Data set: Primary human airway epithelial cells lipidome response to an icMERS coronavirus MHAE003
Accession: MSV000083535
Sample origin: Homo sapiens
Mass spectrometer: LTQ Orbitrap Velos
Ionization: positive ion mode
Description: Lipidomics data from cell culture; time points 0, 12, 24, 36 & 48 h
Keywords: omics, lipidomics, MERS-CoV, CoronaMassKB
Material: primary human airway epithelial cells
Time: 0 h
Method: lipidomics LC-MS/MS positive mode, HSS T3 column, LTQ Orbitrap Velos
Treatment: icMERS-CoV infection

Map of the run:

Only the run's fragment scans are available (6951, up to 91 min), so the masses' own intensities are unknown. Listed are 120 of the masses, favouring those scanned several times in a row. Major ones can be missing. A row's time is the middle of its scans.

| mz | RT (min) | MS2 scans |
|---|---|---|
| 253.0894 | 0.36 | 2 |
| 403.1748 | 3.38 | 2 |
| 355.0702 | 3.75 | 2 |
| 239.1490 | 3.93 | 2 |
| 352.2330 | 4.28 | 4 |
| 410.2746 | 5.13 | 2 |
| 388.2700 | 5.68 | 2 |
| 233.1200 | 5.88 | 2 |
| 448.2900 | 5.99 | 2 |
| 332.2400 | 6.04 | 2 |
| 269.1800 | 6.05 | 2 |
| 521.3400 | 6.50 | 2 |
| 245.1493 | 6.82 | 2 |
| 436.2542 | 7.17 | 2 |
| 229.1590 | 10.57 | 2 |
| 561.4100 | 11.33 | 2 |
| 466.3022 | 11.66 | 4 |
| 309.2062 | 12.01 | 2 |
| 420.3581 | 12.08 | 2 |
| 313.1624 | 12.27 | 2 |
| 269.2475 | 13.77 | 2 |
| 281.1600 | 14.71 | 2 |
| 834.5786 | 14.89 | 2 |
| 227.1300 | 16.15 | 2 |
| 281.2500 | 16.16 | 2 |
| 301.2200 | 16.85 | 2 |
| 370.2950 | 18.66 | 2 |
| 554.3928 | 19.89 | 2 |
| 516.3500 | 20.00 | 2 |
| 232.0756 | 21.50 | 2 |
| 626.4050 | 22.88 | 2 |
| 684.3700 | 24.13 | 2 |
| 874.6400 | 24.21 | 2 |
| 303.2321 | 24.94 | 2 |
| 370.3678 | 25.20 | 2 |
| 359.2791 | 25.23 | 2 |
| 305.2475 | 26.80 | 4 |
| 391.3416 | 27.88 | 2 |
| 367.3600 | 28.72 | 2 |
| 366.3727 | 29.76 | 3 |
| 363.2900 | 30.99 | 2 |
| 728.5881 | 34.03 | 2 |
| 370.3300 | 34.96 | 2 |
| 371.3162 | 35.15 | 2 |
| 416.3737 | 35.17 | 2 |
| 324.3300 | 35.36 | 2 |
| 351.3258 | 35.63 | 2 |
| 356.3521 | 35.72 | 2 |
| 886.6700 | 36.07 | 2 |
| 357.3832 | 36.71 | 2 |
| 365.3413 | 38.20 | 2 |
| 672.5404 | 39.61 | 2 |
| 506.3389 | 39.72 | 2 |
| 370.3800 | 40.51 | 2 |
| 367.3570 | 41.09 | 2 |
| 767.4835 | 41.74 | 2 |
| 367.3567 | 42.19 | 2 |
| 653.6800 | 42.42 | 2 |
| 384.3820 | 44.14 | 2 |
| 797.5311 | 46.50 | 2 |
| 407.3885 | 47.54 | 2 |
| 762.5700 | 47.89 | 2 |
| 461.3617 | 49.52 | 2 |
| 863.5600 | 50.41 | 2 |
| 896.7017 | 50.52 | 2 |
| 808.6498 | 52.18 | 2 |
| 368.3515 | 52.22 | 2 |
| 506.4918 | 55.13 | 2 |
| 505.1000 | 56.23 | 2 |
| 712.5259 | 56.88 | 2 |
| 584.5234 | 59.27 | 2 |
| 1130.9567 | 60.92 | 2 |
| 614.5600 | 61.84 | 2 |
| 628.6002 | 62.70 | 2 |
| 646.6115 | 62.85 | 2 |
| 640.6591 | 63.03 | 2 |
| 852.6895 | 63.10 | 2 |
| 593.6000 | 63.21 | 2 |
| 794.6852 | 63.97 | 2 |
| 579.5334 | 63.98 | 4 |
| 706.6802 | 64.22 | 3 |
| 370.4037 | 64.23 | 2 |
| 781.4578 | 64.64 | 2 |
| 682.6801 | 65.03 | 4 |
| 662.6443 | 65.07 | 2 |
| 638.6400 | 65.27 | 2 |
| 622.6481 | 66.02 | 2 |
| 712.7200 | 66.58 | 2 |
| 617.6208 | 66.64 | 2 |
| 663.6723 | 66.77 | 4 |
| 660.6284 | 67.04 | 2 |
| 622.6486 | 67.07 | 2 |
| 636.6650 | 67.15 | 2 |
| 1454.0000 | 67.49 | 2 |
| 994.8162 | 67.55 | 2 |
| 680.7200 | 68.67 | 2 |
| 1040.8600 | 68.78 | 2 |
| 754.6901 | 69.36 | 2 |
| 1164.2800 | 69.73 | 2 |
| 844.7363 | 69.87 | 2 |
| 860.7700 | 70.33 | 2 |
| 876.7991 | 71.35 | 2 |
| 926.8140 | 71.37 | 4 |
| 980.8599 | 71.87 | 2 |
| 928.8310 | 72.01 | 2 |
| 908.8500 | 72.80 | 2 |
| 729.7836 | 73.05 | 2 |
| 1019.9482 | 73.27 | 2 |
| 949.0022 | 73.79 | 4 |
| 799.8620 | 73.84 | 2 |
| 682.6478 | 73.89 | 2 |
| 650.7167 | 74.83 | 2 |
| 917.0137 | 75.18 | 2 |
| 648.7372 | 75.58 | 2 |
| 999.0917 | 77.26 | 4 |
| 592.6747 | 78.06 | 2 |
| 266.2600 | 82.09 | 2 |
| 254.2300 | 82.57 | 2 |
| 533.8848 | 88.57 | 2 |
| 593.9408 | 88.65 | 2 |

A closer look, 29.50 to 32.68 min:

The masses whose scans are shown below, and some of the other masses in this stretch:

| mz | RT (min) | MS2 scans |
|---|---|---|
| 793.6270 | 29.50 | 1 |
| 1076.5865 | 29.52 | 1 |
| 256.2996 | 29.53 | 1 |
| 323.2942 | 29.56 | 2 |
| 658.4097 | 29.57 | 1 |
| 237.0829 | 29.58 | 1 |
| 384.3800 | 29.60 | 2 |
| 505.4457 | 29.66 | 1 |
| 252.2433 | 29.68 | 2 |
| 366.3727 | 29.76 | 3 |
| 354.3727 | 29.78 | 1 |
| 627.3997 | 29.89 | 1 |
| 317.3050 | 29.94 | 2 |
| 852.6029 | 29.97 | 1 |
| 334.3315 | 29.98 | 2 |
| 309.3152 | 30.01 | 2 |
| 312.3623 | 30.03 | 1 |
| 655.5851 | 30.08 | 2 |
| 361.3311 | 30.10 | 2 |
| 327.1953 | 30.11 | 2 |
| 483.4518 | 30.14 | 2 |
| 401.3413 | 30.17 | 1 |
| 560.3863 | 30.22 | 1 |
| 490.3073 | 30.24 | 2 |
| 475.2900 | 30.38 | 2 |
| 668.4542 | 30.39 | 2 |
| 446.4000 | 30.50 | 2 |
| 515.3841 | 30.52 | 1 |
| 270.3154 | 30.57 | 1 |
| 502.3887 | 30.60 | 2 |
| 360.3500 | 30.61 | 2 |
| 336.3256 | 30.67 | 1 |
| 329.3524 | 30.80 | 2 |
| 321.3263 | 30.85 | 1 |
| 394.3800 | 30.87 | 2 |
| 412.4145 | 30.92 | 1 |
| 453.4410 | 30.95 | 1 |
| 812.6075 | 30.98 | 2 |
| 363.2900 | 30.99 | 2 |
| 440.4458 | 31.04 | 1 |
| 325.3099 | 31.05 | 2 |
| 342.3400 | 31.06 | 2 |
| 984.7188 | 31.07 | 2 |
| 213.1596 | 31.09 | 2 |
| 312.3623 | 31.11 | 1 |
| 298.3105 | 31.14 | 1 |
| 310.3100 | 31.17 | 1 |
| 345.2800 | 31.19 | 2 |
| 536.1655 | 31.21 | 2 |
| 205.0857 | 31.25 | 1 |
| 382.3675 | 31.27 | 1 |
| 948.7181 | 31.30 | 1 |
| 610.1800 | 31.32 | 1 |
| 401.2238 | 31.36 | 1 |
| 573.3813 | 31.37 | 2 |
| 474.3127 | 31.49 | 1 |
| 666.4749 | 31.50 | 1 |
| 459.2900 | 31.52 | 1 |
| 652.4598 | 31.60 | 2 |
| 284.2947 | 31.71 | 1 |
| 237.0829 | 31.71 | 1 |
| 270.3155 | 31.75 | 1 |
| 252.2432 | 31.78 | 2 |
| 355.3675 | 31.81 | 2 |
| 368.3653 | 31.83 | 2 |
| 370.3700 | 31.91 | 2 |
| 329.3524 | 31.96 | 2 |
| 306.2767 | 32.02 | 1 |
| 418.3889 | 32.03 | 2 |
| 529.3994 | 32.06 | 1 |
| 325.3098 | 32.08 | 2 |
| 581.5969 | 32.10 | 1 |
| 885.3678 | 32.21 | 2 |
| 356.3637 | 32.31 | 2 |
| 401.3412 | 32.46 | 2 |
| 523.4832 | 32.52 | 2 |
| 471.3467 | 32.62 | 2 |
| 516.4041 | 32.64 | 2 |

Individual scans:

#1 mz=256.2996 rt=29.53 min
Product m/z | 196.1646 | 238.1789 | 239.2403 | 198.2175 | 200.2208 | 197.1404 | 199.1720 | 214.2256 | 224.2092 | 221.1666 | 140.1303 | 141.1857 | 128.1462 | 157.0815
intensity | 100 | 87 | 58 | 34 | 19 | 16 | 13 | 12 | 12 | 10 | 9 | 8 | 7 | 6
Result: Tentative composition C17H38N+. Much of the strong signal is not assigned to this ion.

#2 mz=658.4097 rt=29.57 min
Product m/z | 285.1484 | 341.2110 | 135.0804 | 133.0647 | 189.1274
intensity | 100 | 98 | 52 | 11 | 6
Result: Ion C41H56NO6+, likely [M+NH4]+ of C41H52O6; structure open. (p = 0.87). Likely class: Benzene and substituted derivatives.
Ranked candidates for C41H52O6 [M+NH4]+:
CC(C)(C)c1ccc(OCC(O)COc2ccc(C(C)(C)c3ccc(OCC(O)COc4ccc(C(C)(C)C)cc4)cc3)cc2)cc1 (in silico): 22%
not listed: 78%

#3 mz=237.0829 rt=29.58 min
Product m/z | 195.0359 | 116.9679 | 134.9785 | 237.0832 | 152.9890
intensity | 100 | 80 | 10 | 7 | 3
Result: Reads as inorganic or metal-containing ion. (p = 0.93)

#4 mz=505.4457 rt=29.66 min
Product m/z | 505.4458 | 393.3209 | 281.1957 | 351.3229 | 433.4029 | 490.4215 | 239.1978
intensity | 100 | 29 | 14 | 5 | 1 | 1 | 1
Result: Ranked ion formulas (unconfirmed): C29H61O6+, score 0.47.

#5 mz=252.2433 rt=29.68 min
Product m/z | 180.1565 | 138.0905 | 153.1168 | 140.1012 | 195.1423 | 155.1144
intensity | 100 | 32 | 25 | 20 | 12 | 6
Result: Composition C15H30N3+; not identified further. A better scan would help confirm this. Much of the strong signal is not assigned to this ion.

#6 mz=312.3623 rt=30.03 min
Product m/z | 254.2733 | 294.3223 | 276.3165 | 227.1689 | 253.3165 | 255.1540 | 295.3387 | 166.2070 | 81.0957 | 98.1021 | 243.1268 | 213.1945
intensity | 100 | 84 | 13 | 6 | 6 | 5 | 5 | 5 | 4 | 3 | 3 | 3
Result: Tentative composition C21H46N+. Much of the strong signal is not assigned to this ion.

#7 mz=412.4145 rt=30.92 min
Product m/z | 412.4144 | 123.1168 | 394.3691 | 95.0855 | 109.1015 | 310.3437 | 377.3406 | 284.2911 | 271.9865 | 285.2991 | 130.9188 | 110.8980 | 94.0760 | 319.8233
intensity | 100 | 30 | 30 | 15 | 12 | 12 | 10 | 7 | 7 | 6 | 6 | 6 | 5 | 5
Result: Tentative composition C26H54NO2+.

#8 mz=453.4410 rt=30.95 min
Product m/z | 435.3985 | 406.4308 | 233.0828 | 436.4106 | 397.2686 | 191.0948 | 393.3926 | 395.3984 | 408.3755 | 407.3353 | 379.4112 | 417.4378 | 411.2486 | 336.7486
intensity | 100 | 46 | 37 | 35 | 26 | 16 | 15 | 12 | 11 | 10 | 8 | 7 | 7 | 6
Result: Tentative composition C28H57N2O2+. This ion alone may not settle the call.

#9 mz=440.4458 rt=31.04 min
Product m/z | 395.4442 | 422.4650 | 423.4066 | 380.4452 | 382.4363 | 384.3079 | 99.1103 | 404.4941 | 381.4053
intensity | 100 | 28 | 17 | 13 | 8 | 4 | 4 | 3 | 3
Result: Tentative composition C28H58NO2+. Much of the strong signal is not assigned to this ion.

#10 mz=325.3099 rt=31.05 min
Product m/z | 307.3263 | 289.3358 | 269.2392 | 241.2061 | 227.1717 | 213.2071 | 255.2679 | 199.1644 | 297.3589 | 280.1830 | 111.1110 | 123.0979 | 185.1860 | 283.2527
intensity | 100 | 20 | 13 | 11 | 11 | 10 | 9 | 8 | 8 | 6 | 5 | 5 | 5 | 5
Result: Tentative composition C21H41O2+. A better scan would help confirm this. Much of the strong signal is not assigned to this ion.

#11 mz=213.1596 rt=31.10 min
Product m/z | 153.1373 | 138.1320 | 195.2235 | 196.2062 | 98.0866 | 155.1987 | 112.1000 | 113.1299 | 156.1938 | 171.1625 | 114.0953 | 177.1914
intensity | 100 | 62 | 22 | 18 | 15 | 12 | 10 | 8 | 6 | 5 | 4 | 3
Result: Ion C11H21N2O2+, likely [M+H]+ of C11H20N2O2; structure open. Much of the strong signal is not assigned to this ion.

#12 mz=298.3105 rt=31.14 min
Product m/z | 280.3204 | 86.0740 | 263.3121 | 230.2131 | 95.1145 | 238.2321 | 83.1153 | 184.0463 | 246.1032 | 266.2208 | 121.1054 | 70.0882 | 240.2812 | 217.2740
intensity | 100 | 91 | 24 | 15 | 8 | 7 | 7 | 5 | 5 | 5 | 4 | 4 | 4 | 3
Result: Tentative composition C19H40NO+. Much of the strong signal is not assigned to this ion.

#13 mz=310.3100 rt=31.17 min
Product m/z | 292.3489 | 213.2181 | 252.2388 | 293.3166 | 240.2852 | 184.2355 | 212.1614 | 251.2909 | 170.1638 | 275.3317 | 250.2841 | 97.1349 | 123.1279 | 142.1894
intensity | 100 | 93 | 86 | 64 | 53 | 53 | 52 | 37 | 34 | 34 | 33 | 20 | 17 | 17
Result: Tentative composition C20H40NO+. Much of the strong signal is not assigned to this ion.

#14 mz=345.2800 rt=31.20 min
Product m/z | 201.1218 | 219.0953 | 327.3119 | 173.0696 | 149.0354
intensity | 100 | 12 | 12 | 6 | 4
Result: Composition C23H37O2+; not identified further. A better scan would help confirm this. Much of the strong signal is not assigned to this ion.

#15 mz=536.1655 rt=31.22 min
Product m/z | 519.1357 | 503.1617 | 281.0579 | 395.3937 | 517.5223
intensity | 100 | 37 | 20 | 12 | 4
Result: Reads as siloxane background ion. A better scan would help confirm this. (p = 0.93)

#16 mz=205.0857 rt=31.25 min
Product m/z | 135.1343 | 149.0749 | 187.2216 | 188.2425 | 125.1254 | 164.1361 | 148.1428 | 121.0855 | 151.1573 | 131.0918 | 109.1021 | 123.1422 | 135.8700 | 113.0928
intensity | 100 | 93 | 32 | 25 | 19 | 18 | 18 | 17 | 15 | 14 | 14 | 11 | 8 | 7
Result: Low-mass fragments fit 109.1021 C8H13+.

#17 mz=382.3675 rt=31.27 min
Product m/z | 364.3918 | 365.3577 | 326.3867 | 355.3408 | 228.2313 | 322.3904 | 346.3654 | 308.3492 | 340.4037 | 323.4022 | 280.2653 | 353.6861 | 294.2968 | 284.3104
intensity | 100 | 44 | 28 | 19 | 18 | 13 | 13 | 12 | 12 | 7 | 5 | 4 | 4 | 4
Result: Fragments: 280.2653 C18H34NO+, 228.2313 C14H30NO+. Tentative composition C24H48NO2+. Much of the strong signal is not assigned to this ion.

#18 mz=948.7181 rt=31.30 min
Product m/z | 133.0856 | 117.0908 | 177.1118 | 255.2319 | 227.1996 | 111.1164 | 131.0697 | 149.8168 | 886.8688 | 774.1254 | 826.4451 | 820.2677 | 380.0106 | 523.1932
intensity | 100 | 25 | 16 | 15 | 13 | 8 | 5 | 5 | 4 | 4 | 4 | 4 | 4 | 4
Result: Tentatively CCCCCCCCCCCCCCCCCCOCCOCCOCCOCCOCCOCCOCCOCCOCCOCCOCCOCCOCCOCCOCCO or a related isomer (C48H98O16, [M+NH4]+). (p = 0.56) Likely class: Organooxygen compounds.

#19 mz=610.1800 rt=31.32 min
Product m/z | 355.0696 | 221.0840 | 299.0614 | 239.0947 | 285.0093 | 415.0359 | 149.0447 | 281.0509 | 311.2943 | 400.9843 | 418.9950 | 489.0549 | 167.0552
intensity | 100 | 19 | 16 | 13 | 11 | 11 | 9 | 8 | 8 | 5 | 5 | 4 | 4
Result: Reads as siloxane background ion. A better scan would help confirm this. (p = 0.90)

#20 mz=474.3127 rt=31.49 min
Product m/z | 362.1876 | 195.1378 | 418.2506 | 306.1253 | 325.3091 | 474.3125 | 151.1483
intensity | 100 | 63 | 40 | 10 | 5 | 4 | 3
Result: Ranked ion formulas (unconfirmed): C28H45NO3P+, score 0.16. Mass differences fit C4H8 to 418.2506.

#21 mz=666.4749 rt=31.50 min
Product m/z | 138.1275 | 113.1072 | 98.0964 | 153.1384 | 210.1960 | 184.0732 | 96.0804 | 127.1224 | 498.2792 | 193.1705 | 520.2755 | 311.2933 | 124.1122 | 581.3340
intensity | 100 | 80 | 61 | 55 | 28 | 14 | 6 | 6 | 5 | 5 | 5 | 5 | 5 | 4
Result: Low-mass fragments fit 153.1384 C9H17N2+, 138.1275 C9H16N+, 113.1072 C6H13N2+, 98.0964 C6H12N+, 96.0804 C6H10N+.

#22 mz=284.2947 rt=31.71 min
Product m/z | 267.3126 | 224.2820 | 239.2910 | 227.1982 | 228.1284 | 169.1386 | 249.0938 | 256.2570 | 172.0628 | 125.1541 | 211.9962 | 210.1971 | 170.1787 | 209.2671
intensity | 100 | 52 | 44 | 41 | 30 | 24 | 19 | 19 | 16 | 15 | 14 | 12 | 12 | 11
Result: Tentative composition C18H38NO+.

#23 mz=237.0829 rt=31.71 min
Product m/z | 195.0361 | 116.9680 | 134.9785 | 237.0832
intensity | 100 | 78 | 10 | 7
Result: Reads as inorganic or metal-containing ion. (p = 0.93)

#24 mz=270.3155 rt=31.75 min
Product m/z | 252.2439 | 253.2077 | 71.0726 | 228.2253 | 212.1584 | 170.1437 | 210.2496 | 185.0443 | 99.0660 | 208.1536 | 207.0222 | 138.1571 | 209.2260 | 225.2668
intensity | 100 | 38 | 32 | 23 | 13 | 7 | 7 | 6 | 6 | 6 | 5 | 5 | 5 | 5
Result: Tentative composition C18H40N+. Much of the strong signal is not assigned to this ion.

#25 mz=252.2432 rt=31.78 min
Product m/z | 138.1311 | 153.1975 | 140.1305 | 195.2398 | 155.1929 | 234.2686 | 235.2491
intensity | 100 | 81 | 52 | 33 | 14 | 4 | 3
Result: Composition C15H30N3+; not identified further. A better scan would help confirm this. Much of the strong signal is not assigned to this ion.

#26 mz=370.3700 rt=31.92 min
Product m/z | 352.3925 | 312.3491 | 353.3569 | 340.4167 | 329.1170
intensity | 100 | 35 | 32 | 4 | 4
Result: Composition C23H48NO2+; not identified further. A better scan would help confirm this. Much of the strong signal is not assigned to this ion.

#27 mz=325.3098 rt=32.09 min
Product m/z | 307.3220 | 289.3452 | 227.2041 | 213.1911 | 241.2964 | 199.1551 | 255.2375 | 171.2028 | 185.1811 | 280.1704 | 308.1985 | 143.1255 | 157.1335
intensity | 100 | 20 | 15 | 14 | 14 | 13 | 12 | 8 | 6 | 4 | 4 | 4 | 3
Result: Composition C21H41O2+; not identified further. A better scan would help confirm this. Much of the strong signal is not assigned to this ion.

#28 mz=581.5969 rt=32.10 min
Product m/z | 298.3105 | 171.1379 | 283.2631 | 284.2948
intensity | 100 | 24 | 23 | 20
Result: Ranked ion formulas (unconfirmed): C37H77N2O2+, score 0.72. Top candidate: [M+H]+ of C37H76N2O2.

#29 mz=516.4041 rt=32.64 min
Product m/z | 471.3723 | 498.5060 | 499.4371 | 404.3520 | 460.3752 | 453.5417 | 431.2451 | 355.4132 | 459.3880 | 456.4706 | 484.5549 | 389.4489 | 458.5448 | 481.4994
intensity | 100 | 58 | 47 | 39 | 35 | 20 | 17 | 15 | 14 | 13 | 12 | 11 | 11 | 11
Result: Fragments: 460.3752 C29H50NO3+, 404.3520 C26H46NO2+. Tentative composition C32H54NO4+.

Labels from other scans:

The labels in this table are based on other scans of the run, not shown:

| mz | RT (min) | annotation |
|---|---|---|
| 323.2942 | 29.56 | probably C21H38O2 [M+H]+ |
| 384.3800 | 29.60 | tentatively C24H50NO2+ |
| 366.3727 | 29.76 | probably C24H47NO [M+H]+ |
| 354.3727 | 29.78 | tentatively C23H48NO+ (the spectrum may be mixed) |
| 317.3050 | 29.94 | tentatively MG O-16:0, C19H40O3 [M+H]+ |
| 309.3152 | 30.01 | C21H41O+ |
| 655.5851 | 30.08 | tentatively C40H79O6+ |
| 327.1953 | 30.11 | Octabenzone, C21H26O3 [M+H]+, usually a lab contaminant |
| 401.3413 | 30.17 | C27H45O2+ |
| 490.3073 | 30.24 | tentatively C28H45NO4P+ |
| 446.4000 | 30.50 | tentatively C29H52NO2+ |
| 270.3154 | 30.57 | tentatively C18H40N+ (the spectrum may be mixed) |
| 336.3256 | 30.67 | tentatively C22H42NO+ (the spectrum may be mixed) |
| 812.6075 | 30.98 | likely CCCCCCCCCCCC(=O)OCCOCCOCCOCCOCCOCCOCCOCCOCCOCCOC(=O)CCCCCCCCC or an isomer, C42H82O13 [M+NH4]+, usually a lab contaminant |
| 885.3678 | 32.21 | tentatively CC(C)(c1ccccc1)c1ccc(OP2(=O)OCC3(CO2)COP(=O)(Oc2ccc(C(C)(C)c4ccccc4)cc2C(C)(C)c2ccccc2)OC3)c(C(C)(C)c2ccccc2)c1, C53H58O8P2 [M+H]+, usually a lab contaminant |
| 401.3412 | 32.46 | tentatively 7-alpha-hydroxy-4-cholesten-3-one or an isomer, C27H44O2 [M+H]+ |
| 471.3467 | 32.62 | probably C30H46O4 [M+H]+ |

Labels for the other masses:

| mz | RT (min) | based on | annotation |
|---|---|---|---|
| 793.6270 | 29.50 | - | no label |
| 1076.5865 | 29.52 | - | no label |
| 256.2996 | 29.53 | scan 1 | tentatively C17H38N+ (the spectrum may be mixed) |
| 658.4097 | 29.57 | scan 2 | probably C41H52O6 [M+NH4]+ |
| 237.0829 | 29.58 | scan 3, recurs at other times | probably an inorganic or metal-containing ion (perhaps background, or a peak's tail) |
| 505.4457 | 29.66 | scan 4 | no label |
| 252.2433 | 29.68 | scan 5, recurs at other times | probably C15H30N3+ (the spectrum may be mixed) (perhaps background, or a peak's tail) |
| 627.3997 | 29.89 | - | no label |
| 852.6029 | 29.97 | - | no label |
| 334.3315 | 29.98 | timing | probably [M+NH4]+ of the molecule that gives 317.3050 (tentatively MG O-16:0) |
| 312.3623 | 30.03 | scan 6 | tentatively C21H46N+ (the spectrum may be mixed) |
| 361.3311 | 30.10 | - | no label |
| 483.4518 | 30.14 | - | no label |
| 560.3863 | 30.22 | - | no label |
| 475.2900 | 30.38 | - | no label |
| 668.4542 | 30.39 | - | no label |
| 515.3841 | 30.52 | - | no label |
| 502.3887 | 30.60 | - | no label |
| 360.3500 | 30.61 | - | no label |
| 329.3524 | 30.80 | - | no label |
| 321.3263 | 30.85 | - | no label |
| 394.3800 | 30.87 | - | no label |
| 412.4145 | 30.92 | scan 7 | tentatively C26H54NO2+ |
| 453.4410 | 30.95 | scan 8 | tentatively C28H57N2O2+ |
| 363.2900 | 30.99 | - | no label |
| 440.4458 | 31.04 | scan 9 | tentatively C28H58NO2+ (the spectrum may be mixed) |
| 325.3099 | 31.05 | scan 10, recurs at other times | tentatively C21H41O2+ (the spectrum may be mixed) (perhaps background, or a peak's tail) |
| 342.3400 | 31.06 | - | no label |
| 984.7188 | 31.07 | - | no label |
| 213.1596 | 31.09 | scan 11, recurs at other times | probably C11H20N2O2 [M+H]+ (the spectrum may be mixed) (perhaps background, or a peak's tail) |
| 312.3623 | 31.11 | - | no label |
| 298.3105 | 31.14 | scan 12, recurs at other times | tentatively C19H40NO+ (the spectrum may be mixed) (perhaps background, or a peak's tail) |
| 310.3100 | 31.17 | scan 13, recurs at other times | tentatively C20H40NO+ (the spectrum may be mixed) (perhaps background, or a peak's tail) |
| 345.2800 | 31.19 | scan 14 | probably C23H37O2+ (the spectrum may be mixed) |
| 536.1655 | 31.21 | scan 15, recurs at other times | probably a siloxane background ion (perhaps background, or a peak's tail) |
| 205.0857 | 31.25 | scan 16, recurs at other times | no label (perhaps background, or a peak's tail) |
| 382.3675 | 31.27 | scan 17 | tentatively C24H48NO2+ (the spectrum may be mixed) |
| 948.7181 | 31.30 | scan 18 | tentatively CCCCCCCCCCCCCCCCCCOCCOCCOCCOCCOCCOCCOCCOCCOCCOCCOCCOCCOCCOCCOCCO or an isomer, C48H98O16 [M+NH4]+, usually a lab contaminant |
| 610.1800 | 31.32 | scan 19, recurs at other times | probably a siloxane background ion (perhaps background, or a peak's tail) |
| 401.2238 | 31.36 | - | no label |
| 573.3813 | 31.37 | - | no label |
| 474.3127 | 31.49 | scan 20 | no label |
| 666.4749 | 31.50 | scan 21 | no label |
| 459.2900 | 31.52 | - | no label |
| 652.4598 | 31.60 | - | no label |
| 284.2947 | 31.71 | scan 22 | tentatively C18H38NO+ |
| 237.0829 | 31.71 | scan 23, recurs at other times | probably an inorganic or metal-containing ion (perhaps background, or a peak's tail) |
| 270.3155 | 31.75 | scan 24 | tentatively C18H40N+ (the spectrum may be mixed) |
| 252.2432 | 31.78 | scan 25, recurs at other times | probably C15H30N3+ (the spectrum may be mixed) (perhaps background, or a peak's tail) |
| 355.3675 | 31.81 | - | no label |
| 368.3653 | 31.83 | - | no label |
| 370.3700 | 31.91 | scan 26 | probably C23H48NO2+ (the spectrum may be mixed) |
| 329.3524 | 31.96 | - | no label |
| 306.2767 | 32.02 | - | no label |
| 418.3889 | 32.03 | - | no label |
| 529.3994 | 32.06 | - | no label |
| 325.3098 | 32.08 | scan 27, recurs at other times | probably C21H41O2+ (the spectrum may be mixed) (perhaps background, or a peak's tail) |
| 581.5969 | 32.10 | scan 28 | no label |
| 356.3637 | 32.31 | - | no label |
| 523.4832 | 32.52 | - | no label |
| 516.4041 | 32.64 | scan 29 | tentatively C32H54NO4+ |

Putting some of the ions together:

- At 29.94 min, 2 masses probably come from one molecule, tentatively MG O-16:0 (C19H40O3): 317.3050 [M+H]+ and 334.3315 [M+NH4]+.